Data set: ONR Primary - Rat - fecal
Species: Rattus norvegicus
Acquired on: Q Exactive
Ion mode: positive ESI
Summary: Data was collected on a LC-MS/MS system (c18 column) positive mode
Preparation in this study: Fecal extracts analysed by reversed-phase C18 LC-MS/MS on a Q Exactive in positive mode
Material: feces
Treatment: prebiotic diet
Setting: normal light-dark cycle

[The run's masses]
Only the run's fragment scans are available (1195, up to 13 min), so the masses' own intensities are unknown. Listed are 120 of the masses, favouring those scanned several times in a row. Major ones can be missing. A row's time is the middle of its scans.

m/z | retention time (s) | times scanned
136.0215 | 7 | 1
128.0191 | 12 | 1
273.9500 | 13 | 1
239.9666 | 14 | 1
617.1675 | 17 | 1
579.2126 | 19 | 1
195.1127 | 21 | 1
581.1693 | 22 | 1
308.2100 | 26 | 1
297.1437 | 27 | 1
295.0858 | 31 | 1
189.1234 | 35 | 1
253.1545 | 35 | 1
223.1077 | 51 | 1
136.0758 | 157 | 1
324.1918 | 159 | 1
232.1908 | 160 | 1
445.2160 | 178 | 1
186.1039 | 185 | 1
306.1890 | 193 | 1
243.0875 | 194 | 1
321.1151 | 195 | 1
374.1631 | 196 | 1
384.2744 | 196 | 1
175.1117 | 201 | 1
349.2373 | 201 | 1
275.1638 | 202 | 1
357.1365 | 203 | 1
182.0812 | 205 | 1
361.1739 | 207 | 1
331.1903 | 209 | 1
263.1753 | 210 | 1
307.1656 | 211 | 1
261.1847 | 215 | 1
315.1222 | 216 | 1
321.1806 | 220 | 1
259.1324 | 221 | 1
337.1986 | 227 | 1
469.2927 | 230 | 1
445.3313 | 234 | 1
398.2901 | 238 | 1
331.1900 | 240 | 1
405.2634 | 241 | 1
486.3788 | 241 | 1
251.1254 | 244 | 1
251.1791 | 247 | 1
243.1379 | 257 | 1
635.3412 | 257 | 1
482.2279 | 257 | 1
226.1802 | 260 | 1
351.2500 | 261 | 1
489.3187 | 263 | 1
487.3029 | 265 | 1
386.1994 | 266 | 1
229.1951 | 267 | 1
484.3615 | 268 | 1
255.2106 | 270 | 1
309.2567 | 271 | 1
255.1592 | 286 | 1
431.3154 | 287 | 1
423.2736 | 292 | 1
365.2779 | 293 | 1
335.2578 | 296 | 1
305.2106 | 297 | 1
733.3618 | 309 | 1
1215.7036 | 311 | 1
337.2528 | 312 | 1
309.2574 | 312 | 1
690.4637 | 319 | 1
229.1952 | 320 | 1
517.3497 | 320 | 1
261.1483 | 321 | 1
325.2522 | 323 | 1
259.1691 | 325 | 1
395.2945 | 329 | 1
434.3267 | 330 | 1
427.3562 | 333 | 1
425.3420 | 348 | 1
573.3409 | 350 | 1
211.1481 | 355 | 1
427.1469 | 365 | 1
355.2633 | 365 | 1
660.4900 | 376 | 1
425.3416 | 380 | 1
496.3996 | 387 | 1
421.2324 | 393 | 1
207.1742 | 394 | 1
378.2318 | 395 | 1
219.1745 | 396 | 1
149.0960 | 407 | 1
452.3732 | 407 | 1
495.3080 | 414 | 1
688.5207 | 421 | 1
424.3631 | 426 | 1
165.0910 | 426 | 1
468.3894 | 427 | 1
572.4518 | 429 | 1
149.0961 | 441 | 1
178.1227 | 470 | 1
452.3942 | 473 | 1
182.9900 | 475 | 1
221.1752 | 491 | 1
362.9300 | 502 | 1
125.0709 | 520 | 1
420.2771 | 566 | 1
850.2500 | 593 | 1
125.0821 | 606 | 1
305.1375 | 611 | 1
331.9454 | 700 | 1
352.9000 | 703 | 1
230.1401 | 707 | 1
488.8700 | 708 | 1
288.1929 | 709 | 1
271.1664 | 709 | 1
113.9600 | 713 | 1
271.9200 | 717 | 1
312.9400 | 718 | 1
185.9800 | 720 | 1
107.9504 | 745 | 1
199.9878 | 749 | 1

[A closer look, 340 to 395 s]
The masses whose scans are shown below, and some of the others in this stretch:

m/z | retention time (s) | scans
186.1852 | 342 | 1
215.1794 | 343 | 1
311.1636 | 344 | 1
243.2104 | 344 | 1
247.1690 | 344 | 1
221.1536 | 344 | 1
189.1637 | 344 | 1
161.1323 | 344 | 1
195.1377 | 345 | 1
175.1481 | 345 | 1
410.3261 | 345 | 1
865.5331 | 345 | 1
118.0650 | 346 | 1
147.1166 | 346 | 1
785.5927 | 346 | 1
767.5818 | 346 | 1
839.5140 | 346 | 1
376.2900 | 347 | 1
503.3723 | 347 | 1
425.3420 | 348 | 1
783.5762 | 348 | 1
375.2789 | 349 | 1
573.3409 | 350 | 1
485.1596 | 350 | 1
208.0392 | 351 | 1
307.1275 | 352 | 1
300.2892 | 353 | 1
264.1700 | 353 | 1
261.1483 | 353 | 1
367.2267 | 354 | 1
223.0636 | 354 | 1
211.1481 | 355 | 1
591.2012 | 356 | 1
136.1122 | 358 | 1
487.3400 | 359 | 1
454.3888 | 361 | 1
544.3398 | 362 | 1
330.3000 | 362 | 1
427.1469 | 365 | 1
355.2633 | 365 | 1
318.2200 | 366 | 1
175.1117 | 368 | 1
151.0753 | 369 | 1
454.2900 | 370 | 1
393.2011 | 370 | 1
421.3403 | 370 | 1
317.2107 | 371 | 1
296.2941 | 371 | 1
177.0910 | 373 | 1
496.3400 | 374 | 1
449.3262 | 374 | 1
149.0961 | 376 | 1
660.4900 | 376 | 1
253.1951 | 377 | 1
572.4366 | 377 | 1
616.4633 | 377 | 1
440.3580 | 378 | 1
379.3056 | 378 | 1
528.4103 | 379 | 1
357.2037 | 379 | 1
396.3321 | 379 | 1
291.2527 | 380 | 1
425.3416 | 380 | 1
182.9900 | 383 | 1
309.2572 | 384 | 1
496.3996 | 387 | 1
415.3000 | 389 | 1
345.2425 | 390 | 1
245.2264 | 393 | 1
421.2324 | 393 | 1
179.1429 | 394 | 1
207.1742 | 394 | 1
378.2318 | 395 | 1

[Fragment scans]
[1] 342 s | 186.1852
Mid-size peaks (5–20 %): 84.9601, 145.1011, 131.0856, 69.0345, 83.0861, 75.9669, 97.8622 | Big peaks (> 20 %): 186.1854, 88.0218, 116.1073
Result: Ion C11H24NO+, likely [M+H]+ of C11H23NO; structure open.

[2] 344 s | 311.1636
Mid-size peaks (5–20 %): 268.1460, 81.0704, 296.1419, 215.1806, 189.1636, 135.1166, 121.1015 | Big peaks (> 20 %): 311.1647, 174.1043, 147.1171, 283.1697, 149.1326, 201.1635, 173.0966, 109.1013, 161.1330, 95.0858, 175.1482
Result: Tentative composition C20H23O3+. (p = 0.59).
Annotated peaks:
- 81.0704: C6H9+
- 95.0858: C7H11+
- 109.1013: C8H13+
- 121.1015: C9H13+
- 135.1166: C10H15+
- 147.1171: C11H15+
- 149.1326: C11H17+
- 161.1330: C12H17+
- 173.0966: C12H13O+
- 174.1043: C12H14O+•
- 175.1482: C13H19+
- 268.1460: C18H20O2+•
- 283.1697: C19H23O2+ (loss of CO)
- 296.1419: C19H20O3+•
- 311.1647: C20H23O3+ precursor

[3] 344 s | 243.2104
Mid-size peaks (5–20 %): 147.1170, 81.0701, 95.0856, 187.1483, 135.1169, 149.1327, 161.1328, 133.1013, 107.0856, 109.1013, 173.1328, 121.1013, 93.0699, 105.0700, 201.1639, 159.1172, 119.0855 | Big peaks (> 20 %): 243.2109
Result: Composition C18H27+; not identified further. (p = 1.00).
Annotated peaks:
- 81.0701: C6H9+
- 93.0699: C7H9+
- 95.0856: C7H11+
- 105.0700: C8H9+
- 107.0856: C8H11+
- 109.1013: C8H13+
- 119.0855: C9H11+
- 121.1013: C9H13+
- 133.1013: C10H13+
- 135.1169: C10H15+
- 147.1170: C11H15+ (loss of C7H12)
- 149.1327: C11H17+ (loss of C7H10)
- 159.1172: C12H15+ (loss of C6H12)
- 161.1328: C12H17+ (loss of C6H10)
- 173.1328: C13H17+ (loss of C5H10)
- 187.1483: C14H19+ (loss of C4H8)
- 201.1639: C15H21+ (loss of C3H6)
- 243.2109: C18H27+ precursor

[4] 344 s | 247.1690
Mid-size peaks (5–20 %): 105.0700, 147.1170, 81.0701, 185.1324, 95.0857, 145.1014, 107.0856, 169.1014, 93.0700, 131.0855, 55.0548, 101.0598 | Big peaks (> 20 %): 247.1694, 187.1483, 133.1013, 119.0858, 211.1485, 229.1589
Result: Composition C16H23O2+; not identified further. (p = 1.00).
Annotated peaks:
- 55.0548: C4H7+
- 81.0701: C6H9+
- 93.0700: C7H9+
- 95.0857: C7H11+
- 101.0598: C5H9O2+
- 105.0700: C8H9+
- 107.0856: C8H11+
- 119.0858: C9H11+
- 131.0855: C10H11+
- 133.1013: C10H13+
- 145.1014: C11H13+
- 147.1170: C11H15+
- 169.1014: C13H13+
- 185.1324: C14H17+ (loss of C2H6O2)
- 187.1483: C14H19+ (loss of C2H4O2)
- 211.1485: C16H19+ (loss of 2 H2O)
- 229.1589: C16H21O+ (loss of H2O)
- 247.1694: C16H23O2+ precursor

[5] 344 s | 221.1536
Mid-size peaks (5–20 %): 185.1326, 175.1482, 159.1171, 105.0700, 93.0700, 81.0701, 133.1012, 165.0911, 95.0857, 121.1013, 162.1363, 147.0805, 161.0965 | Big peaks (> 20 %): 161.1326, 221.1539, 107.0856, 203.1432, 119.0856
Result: Composition C14H21O2+; not identified further. (p = 1.00).
Annotated peaks:
- 81.0701: C6H9+
- 93.0700: C7H9+
- 95.0857: C7H11+
- 105.0700: C8H9+
- 107.0856: C8H11+
- 119.0856: C9H11+
- 121.1013: C9H13+
- 133.1012: C10H13+ (loss of C4H8O2)
- 147.0805: C10H11O+ (loss of C4H10O)
- 159.1171: C12H15+ (loss of C2H6O2)
- 161.0965: C11H13O+ (loss of C3H8O)
- 161.1326: C12H17+ (loss of C2H4O2)
- 165.0911: C10H13O2+ (loss of C4H8)
- 175.1482: C13H19+ (loss of CH2O2)
- 185.1326: C14H17+ (loss of 2 H2O)
- 203.1432: C14H19O+ (loss of H2O)
- 221.1539: C14H21O2+ precursor

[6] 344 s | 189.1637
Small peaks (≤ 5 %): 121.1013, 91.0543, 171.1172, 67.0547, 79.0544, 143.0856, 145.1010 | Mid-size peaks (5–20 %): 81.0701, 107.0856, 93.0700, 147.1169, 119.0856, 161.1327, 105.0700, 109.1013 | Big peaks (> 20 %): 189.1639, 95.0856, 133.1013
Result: Composition C14H21+; not identified further. (p = 1.00).
Annotated peaks:
- 67.0547: C5H7+
- 79.0544: C6H7+
- 81.0701: C6H9+
- 91.0543: C7H7+ (loss of C7H14)
- 93.0700: C7H9+ (loss of C7H12)
- 95.0856: C7H11+ (loss of C7H10)
- 105.0700: C8H9+ (loss of C6H12)
- 107.0856: C8H11+ (loss of C6H10)
- 109.1013: C8H13+ (loss of C6H8)
- 119.0856: C9H11+ (loss of C5H10)
- 121.1013: C9H13+ (loss of C5H8)
- 133.1013: C10H13+ (loss of C4H8)
- 145.1010: C11H13+ (loss of C3H8)
- 147.1169: C11H15+ (loss of C3H6)
- 161.1327: C12H17+ (loss of C2H4)
- 189.1639: C14H21+ precursor

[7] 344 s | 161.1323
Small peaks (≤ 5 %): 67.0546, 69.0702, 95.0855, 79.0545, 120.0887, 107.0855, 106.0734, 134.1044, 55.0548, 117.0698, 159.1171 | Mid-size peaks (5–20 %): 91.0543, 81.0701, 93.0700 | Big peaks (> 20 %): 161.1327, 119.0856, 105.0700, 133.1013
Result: Composition C12H17+; not identified further. (p = 0.99).
Annotated peaks:
- 67.0546: C5H7+ (loss of C7H10)
- 69.0702: C5H9+ (loss of C7H8)
- 79.0545: C6H7+ (loss of C6H10)
- 81.0701: C6H9+ (loss of C6H8)
- 91.0543: C7H7+ (loss of C5H10)
- 93.0700: C7H9+ (loss of C5H8)
- 95.0855: C7H11+ (loss of C5H6)
- 105.0700: C8H9+ (loss of C4H8)
- 107.0855: C8H11+ (loss of C4H6)
- 119.0856: C9H11+ (loss of C3H6)
- 133.1013: C10H13+ (loss of C2H4)
- 161.1327: C12H17+ precursor

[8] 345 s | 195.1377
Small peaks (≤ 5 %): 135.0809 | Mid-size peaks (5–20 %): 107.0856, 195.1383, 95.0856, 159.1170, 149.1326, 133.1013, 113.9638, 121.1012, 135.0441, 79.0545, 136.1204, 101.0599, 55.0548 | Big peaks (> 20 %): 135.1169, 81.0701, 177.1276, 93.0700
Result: Composition C12H19O2+; not identified further. (p = 1.00). Class: Lactones.
Annotated peaks:
- 55.0548: C4H7+
- 79.0545: C6H7+
- 81.0701: C6H9+
- 93.0700: C7H9+
- 95.0856: C7H11+
- 101.0599: C5H9O2+ (loss of C7H10)
- 107.0856: C8H11+ (loss of C4H8O2)
- 121.1012: C9H13+ (loss of C3H6O2)
- 133.1013: C10H13+ (loss of C2H6O2)
- 135.1169: C10H15+ (loss of C2H4O2)
- 149.1326: C11H17+ (loss of CH2O2)
- 159.1170: C12H15+ (loss of 2 H2O)
- 177.1276: C12H17O+ (loss of H2O)
- 195.1383: C12H19O2+ precursor

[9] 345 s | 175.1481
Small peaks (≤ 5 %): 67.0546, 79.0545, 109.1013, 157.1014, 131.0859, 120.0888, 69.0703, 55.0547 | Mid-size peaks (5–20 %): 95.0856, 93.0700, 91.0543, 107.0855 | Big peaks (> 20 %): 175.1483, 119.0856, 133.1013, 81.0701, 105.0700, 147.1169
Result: Composition C13H19+; not identified further. (p = 1.00).
Annotated peaks:
- 55.0547: C4H7+
- 67.0546: C5H7+
- 69.0703: C5H9+
- 79.0545: C6H7+ (loss of C7H12)
- 81.0701: C6H9+ (loss of C7H10)
- 91.0543: C7H7+ (loss of C6H12)
- 93.0700: C7H9+ (loss of C6H10)
- 95.0856: C7H11+ (loss of C6H8)
- 105.0700: C8H9+ (loss of C5H10)
- 107.0855: C8H11+ (loss of C5H8)
- 109.1013: C8H13+ (loss of C5H6)
- 119.0856: C9H11+ (loss of C4H8)
- 131.0859: C10H11+ (loss of C3H8)
- 133.1013: C10H13+ (loss of C3H6)
- 147.1169: C11H15+ (loss of C2H4)
- 175.1483: C13H19+ precursor

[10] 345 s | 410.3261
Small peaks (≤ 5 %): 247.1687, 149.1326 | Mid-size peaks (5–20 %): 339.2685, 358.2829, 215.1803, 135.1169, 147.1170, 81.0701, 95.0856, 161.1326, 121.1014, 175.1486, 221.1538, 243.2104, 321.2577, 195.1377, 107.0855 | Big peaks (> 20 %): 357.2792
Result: ChenoDeoxyCholic acid, CC(CCC(=O)O)C1CCC2C3C(O)CC4CC(O)CCC4(C)C3CCC12C or a close isomer (C24H40O4, [M+NH4]+). (p = 0.91). Class: Steroids and steroid derivatives.
Annotated peaks:
- 81.0701: C6H9+
- 95.0856: C7H11+
- 107.0855: C8H11+
- 121.1014: C9H13+
- 135.1169: C10H15+
- 147.1170: C11H15+
- 149.1326: C11H17+
- 161.1326: C12H17+
- 175.1486: C13H19+
- 195.1377: C12H19O2+
- 215.1803: C16H23+
- 221.1538: C14H21O2+
- 321.2577: C24H33+
- 339.2685: C24H35O+
- 357.2792: C24H37O2+ (loss of 2 H2O + NH3)

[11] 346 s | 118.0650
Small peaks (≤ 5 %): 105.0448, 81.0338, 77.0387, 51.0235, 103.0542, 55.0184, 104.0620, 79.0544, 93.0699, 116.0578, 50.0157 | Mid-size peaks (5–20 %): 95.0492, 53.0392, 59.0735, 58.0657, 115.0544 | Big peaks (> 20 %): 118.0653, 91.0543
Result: Tentative composition C8H8N+.

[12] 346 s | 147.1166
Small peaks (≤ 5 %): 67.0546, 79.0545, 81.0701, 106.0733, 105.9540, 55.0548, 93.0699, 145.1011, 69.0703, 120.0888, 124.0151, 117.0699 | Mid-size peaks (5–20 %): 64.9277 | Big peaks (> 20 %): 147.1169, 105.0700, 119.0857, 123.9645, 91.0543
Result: Composition C11H15+; not identified further. (p = 1.00).
Annotated peaks:
- 55.0548: C4H7+ (loss of C7H8)
- 67.0546: C5H7+ (loss of C6H8)
- 79.0545: C6H7+ (loss of C5H8)
- 81.0701: C6H9+ (loss of C5H6)
- 91.0543: C7H7+ (loss of C4H8)
- 93.0699: C7H9+ (loss of C4H6)
- 105.0700: C8H9+ (loss of C3H6)
- 119.0857: C9H11+ (loss of C2H4)
- 147.1169: C11H15+ precursor

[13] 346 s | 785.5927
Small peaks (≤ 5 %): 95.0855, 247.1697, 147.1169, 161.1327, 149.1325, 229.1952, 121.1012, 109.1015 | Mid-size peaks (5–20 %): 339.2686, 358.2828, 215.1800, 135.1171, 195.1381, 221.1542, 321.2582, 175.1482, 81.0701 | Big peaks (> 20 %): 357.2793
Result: Elutes with scan 10, and the two masses fit one molecule, C24H40O4, as [M+NH4]+ there and [2M+H]+ here. So this ion is probably C48H81O8+.
Annotated peaks:
- 81.0701: C6H9+
- 95.0855: C7H11+
- 109.1015: C8H13+
- 121.1012: C9H13+
- 135.1171: C10H15+
- 147.1169: C11H15+
- 149.1325: C11H17+
- 161.1327: C12H17+
- 175.1482: C13H19+
- 195.1381: C12H19O2+
- 215.1800: C16H23+
- 221.1542: C14H21O2+
- 229.1952: C17H25+
- 247.1697: C16H23O2+
- 321.2582: C24H33+
- 339.2686: C24H35O+
- 357.2793: C24H37O2+

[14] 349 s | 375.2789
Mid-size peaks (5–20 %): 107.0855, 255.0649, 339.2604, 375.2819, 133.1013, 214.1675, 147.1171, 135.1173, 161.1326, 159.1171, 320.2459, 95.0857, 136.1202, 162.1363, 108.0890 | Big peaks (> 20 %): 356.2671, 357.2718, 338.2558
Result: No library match. Formula: undetermined. Low-mass fragments fit 161.1326 C12H17+, 159.1171 C12H15+, 147.1171 C11H15+, 135.1173 C10H15+, 133.1013 C10H13+, 107.0855 C8H11+, 95.0857 C7H11+.

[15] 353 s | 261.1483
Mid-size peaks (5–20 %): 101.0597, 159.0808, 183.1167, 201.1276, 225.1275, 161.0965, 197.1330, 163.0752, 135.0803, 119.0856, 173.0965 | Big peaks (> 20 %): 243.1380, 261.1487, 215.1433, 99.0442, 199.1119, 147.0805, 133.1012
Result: Ion C16H21O3+, likely [M+H]+ of C16H20O3; structure open. (p = 0.81).
Annotated peaks:
- 99.0442: C5H7O2+
- 101.0597: C5H9O2+
- 119.0856: C9H11+
- 133.1012: C10H13+
- 135.0803: C9H11O+
- 147.0805: C10H11O+
- 159.0808: C11H11O+
- 161.0965: C11H13O+
- 163.0752: C10H11O2+ (loss of C6H10O)
- 173.0965: C12H13O+ (loss of C4H8O2)
- 183.1167: C14H15+ (loss of C2H6O3)
- 197.1330: C15H17+ (loss of CH2O2 + H2O)
- 199.1119: C14H15O+ (loss of C2H6O2)
- 201.1276: C14H17O+ (loss of C2H4O2)
- 215.1433: C15H19O+ (loss of CH2O2)
- 225.1275: C16H17O+ (loss of 2 H2O)
- 243.1380: C16H19O2+ (loss of H2O)
- 261.1487: C16H21O3+ precursor
Structure candidates, most likely first:
- CC(O)C=CC1C=CC(=O)C1=CCCCCCC(=O)O as [M+H-H2O]+: 0.05
- CC=CCC1C=CC(=O)C1=CCC1CCCC(=O)O1 as [M+H]+: 0.05
- not listed: 0.90

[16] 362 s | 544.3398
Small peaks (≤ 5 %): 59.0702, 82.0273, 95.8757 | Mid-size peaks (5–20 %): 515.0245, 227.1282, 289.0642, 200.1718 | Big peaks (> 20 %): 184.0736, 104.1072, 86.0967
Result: Lipid: LPC 20:4 (C28H50NO7P, [M+H]+).
Annotated peaks:
- 86.0967: C5H12N+
- 104.1072: C5H14NO+
- 184.0736: C5H15NO4P+
- 227.1282: C12H19O4+

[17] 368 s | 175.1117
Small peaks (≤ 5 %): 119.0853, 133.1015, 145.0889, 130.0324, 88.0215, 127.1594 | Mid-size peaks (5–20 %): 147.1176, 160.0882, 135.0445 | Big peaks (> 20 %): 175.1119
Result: Composition C12H15O+; not identified further. (p = 0.98).
Annotated peaks:
- 119.0853: C9H11+ (loss of C3H4O)
- 133.1015: C10H13+ (loss of C2H2O)
- 147.1176: C11H15+ (loss of CO)
- 160.0882: C11H12O+•
- 175.1119: C12H15O+ precursor

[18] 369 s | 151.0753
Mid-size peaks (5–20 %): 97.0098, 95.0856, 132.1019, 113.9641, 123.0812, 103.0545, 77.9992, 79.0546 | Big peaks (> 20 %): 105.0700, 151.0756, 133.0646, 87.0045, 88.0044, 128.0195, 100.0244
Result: Ion C9H11O2+, likely [M+H]+ of C9H10O2; structure open. (p = 0.97).
Annotated peaks:
- 79.0546: C6H7+ (loss of C3H4O2)
- 95.0856: C7H11+ (loss of C2O2)
- 103.0545: C8H7+ (loss of CH4O2)
- 105.0700: C8H9+ (loss of CH2O2)
- 123.0812: C8H11O+ (loss of CO)
- 133.0646: C9H9O+ (loss of H2O)
- 151.0756: C9H11O2+ precursor

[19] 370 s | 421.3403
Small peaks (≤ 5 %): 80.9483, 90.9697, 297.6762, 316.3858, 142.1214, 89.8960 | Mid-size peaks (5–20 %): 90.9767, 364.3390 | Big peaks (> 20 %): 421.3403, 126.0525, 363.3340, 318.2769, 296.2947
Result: Likely pendecamaine, CCCCCCCCCCCCCCCC(=O)NCCC[N+](C)(C)CC(=O)[O-] or a close isomer (C23H46N2O3, [M+Na]+). (p = 0.77).
Annotated peaks:
- 126.0525: C4H9NNaO2+
- 296.2947: C19H38NO+
- 318.2769: C19H37NNaO+
- 363.3340: C21H44N2NaO+ (loss of C2H2O2)
- 421.3403: C23H46N2NaO3+ precursor

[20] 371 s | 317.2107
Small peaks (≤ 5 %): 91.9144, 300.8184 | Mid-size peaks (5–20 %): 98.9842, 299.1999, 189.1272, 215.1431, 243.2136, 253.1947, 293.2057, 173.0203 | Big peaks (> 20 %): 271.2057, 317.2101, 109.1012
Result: Composition C20H29O3+; not identified further. (p = 1.00).
Annotated peaks:
- 109.1012: C8H13+
- 189.1272: C13H17O+
- 215.1431: C15H19O+
- 253.1947: C19H25+ (loss of CH2O2 + H2O)
- 271.2057: C19H27O+ (loss of CH2O2)
- 299.1999: C20H27O2+ (loss of H2O)
- 317.2101: C20H29O3+ precursor

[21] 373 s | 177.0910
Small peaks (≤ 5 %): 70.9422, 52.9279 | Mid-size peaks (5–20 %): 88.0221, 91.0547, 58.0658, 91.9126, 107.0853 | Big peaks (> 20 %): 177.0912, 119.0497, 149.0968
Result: Composition C11H13O2+; not identified further. (p = 0.99).
Annotated peaks:
- 91.0547: C7H7+ (loss of C4H6O2)
- 107.0853: C8H11+ (loss of C3H2O2)
- 119.0497: C8H7O+ (loss of C3H6O)
- 149.0968: C10H13O+ (loss of CO)
- 177.0912: C11H13O2+ precursor

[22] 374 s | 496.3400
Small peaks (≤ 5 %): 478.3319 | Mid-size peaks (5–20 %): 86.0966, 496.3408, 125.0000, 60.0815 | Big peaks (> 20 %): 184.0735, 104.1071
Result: Fragments are those of a lysophosphatidylcholine. Mass fits LPC 16:0, C24H50NO7P, as [M+H]+. The spectrum gives chain length, not branching or attachment site.
Annotated peaks:
- 60.0815: C3H10N+
- 86.0966: C5H12N+
- 104.1071: C5H14NO+
- 125.0000: C2H6O4P+
- 184.0735: C5H15NO4P+
- 496.3408: C24H51NO7P+ precursor

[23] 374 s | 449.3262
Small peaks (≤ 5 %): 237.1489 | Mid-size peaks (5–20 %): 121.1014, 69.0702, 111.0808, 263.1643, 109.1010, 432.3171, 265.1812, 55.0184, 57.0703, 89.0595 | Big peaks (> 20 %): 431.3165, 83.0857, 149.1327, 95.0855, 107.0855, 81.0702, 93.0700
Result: Composition C27H45O5+; not identified further. (p = 0.94).
Annotated peaks:
- 55.0184: C3H3O+
- 57.0703: C4H9+
- 69.0702: C5H9+
- 81.0702: C6H9+
- 83.0857: C6H11+
- 93.0700: C7H9+
- 95.0855: C7H11+
- 107.0855: C8H11+
- 109.1010: C8H13+
- 111.0808: C7H11O+
- 121.1014: C9H13+
- 149.1327: C11H17+
- 237.1489: C14H21O3+
- 263.1643: C16H23O3+
- 265.1812: C16H25O3+
- 431.3165: C27H43O4+ (loss of H2O)

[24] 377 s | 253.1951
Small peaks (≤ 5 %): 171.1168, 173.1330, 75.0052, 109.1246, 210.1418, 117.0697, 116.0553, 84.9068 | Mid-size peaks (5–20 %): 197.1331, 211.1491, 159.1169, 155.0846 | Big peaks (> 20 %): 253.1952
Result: Tentative composition C19H25+. May be an in-source fragment. (p = 0.74).
Annotated peaks:
- 117.0697: C9H9+
- 159.1169: C12H15+ (loss of C7H10)
- 171.1168: C13H15+ (loss of C6H10)
- 173.1330: C13H17+ (loss of C6H8)
- 197.1331: C15H17+ (loss of C4H8)
- 211.1491: C16H19+ (loss of C3H6)
- 253.1952: C19H25+ precursor

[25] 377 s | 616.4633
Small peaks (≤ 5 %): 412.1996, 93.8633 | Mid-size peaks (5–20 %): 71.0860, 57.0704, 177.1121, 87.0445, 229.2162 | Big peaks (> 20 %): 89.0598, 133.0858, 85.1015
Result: Ion C30H66NO11+, likely [M+NH4]+ of C30H62O11; structure open. (p = 0.97). Class: Organooxygen compounds.
Annotated peaks:
- 57.0704: C4H9+
- 71.0860: C5H11+
- 85.1015: C6H13+
- 87.0445: C4H7O2+
- 89.0598: C4H9O2+
- 133.0858: C6H13O3+
- 177.1121: C8H17O4+
- 229.2162: C14H29O2+
Structure candidates for C30H62O11 [M+NH4]+, most likely first:
- CCCCCCCCCCOCCOCCOCCOCCOCCOCCOCCOCCOCCOCCO: 0.46
- not listed: 0.54

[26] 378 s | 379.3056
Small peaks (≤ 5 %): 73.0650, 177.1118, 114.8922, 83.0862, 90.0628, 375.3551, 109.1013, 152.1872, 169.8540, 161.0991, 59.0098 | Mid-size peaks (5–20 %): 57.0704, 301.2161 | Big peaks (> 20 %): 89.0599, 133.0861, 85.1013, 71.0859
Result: Composition C20H43O6+; not identified further. (p = 1.00). Class: Organooxygen compounds.
Annotated peaks:
- 57.0704: C4H9+
- 71.0859: C5H11+
- 73.0650: C4H9O+
- 85.1013: C6H13+
- 89.0599: C4H9O2+
- 133.0861: C6H13O3+

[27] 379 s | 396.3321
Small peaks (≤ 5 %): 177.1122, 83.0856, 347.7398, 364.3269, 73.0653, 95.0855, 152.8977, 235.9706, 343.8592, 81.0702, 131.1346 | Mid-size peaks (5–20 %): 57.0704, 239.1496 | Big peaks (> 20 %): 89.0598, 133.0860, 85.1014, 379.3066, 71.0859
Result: Tentatively 2-[2-[2-[2-(2-decoxyethoxy)ethoxy]ethoxy]ethoxy]ethanol, CCCCCCCCCCOCCOCCOCCOCCOCCO or a related isomer (C20H42O6, [M+NH4]+). (p = 0.52). Class: Organooxygen compounds.
Annotated peaks:
- 57.0704: C4H9+
- 71.0859: C5H11+
- 85.1014: C6H13+
- 89.0598: C4H9O2+
- 133.0860: C6H13O3+
- 177.1122: C8H17O4+
- 239.1496: C10H23O6+
- 379.3066: C20H43O6+ (loss of NH3)

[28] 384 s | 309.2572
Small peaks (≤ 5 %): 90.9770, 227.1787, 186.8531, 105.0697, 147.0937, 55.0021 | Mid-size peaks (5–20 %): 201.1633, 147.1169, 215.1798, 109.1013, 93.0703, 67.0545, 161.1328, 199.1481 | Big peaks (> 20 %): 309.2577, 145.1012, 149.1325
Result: Tentative composition C23H33+. (p = 0.58).
Annotated peaks:
- 67.0545: C5H7+
- 93.0703: C7H9+
- 105.0697: C8H9+
- 109.1013: C8H13+
- 145.1012: C11H13+
- 147.1169: C11H15+
- 149.1325: C11H17+
- 161.1328: C12H17+
- 199.1481: C15H19+
- 201.1633: C15H21+
- 215.1798: C16H23+ (loss of C7H10)
- 227.1787: C17H23+ (loss of C6H10)
- 309.2577: C23H33+ precursor

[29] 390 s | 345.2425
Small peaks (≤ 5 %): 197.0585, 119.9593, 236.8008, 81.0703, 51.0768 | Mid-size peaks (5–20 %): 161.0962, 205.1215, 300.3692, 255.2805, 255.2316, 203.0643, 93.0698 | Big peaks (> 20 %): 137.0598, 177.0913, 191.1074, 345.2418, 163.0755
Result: Composition C22H33O3+; not identified further. (p = 1.00).
Annotated peaks:
- 81.0703: C6H9+
- 93.0698: C7H9+
- 137.0598: C8H9O2+
- 161.0962: C11H13O+
- 163.0755: C10H11O2+
- 177.0913: C11H13O2+
- 191.1074: C12H15O2+
- 345.2418: C22H33O3+ precursor

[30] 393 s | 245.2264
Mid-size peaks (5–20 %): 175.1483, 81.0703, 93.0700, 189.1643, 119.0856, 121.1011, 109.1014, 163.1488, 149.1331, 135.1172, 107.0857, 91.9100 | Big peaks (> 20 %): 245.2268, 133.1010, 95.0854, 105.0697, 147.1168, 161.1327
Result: Composition C18H29+; not identified further. (p = 1.00).
Annotated peaks:
- 81.0703: C6H9+
- 93.0700: C7H9+
- 95.0854: C7H11+
- 105.0697: C8H9+
- 107.0857: C8H11+
- 109.1014: C8H13+
- 119.0856: C9H11+
- 121.1011: C9H13+
- 133.1010: C10H13+
- 135.1172: C10H15+
- 147.1168: C11H15+ (loss of C7H14)
- 149.1331: C11H17+ (loss of C7H12)
- 161.1327: C12H17+ (loss of C6H12)
- 163.1488: C12H19+ (loss of C6H10)
- 175.1483: C13H19+ (loss of C5H10)
- 189.1643: C14H21+ (loss of C4H8)
- 245.2268: C18H29+ precursor

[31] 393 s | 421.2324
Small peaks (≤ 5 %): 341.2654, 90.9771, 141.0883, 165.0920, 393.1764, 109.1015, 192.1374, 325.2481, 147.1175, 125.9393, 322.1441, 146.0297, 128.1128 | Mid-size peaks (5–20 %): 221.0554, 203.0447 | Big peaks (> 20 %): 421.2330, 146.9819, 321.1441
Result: Ion C18H39NaO7P+, likely [M+Na]+ of C18H39O7P; structure open. (p = 0.99). Class: Organic phosphoric acids and derivatives.
Annotated peaks:
- 146.9819: C2H5NaO4P+
- 203.0447: C6H13NaO4P+
- 221.0554: C6H15NaO5P+
- 321.1441: C12H27NaO6P+
- 341.2654: C18H38NaO4+ (loss of HPO3)
- 421.2330: C18H39NaO7P+ precursor
Structure candidates for C18H39O7P [M+Na]+, most likely first:
- Tri(butoxyethyl)phosphate, CCCCOCCOP(=O)(OCCOCCCC)OCCOCCCC: 0.17
- not listed: 0.83

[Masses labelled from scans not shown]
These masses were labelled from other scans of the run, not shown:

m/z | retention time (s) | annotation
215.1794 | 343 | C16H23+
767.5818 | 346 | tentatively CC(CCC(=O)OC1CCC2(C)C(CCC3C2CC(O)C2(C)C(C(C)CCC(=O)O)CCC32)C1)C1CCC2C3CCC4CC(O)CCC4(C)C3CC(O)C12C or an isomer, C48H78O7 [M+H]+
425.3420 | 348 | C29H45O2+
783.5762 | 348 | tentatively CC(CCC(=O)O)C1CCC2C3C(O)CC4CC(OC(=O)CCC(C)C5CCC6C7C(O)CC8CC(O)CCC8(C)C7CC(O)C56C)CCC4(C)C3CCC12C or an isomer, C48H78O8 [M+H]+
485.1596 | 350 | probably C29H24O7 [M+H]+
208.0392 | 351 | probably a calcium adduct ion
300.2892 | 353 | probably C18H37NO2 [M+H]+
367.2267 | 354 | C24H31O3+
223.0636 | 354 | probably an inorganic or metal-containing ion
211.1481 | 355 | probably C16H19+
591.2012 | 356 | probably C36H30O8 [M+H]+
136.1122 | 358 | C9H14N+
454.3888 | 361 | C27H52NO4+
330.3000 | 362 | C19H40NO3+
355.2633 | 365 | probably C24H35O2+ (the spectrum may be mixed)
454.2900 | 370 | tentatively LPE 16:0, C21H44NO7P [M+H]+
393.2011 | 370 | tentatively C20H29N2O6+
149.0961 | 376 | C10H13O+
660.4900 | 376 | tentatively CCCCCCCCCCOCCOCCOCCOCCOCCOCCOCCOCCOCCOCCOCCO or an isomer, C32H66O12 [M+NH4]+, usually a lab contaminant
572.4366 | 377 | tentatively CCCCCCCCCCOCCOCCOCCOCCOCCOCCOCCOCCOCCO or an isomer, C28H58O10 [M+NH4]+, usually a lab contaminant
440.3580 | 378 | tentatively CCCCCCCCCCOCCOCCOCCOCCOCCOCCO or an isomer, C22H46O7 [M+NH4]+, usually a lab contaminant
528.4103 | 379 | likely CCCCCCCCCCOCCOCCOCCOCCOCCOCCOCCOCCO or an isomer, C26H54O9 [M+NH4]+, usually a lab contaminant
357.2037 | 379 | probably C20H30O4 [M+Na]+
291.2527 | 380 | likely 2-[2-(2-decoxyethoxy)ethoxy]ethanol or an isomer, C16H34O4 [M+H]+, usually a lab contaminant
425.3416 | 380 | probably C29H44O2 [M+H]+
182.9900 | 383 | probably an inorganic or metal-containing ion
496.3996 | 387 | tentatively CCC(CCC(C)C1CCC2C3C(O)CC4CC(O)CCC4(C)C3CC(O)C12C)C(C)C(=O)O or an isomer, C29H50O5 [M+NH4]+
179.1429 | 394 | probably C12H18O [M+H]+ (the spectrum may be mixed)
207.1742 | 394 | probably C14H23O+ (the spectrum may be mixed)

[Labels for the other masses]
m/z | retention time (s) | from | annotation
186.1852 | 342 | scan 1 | probably C11H23NO [M+H]+
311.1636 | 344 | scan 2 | tentatively C20H23O3+
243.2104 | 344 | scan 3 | C18H27+
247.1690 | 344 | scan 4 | C16H23O2+
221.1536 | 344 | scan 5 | C14H21O2+
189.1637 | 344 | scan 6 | C14H21+
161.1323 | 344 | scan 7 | C12H17+
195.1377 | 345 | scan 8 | C12H19O2+
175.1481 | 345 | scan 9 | C13H19+
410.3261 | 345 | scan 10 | ChenoDeoxyCholic acid or an isomer, C24H40O4 [M+NH4]+
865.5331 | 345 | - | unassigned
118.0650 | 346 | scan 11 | tentatively C8H8N+
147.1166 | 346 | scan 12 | C11H15+
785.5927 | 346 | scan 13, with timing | probably [2M+H]+ of the molecule that gives 410.3261 (ChenoDeoxyCholic acid or an isomer)
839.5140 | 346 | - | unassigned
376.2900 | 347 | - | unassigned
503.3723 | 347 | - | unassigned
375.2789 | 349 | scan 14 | unassigned
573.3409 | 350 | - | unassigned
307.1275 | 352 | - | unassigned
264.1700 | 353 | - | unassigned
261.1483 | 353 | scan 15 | probably C16H20O3 [M+H]+
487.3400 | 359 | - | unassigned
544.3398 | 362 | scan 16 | LPC 20:4, C28H50NO7P [M+H]+
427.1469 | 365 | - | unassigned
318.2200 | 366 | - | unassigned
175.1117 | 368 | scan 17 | C12H15O+
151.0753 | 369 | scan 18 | probably C9H10O2 [M+H]+
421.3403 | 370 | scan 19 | likely pendecamaine or an isomer, C23H46N2O3 [M+Na]+, usually a lab contaminant
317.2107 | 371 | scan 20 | C20H29O3+
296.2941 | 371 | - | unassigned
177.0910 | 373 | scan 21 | C11H13O2+
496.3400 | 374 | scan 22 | LPC 16:0, C24H50NO7P [M+H]+
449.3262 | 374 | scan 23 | C27H45O5+
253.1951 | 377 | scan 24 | tentatively C19H25+
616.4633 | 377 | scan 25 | probably C30H62O11 [M+NH4]+, in a PEG-type series, so probably a contaminant
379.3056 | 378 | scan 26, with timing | probably [M+H]+ of the molecule that gives 396.3321 (C20H42O6), usually a lab contaminant
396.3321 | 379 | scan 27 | tentatively 2-[2-[2-[2-(2-decoxyethoxy)ethoxy]ethoxy]ethoxy]ethanol or an isomer, C20H42O6 [M+NH4]+, usually a lab contaminant
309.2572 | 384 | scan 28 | tentatively C23H33+
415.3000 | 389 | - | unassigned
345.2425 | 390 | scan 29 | C22H33O3+
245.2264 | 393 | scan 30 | C18H29+
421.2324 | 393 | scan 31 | probably C18H39O7P [M+Na]+
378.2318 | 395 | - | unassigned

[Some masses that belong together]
- At 345 s, 2 masses probably come from one molecule, ChenoDeoxyCholic acid or an isomer (C24H40O4): 410.3261 [M+NH4]+ and 785.5927 [2M+H]+.
- At 379 s, 2 masses probably come from one molecule, tentatively 2-[2-[2-[2-(2-decoxyethoxy)ethoxy]ethoxy]ethoxy]ethanol or an isomer (C20H42O6), usually a lab contaminant: 396.3321 [M+NH4]+ and 379.3056 [M+H]+.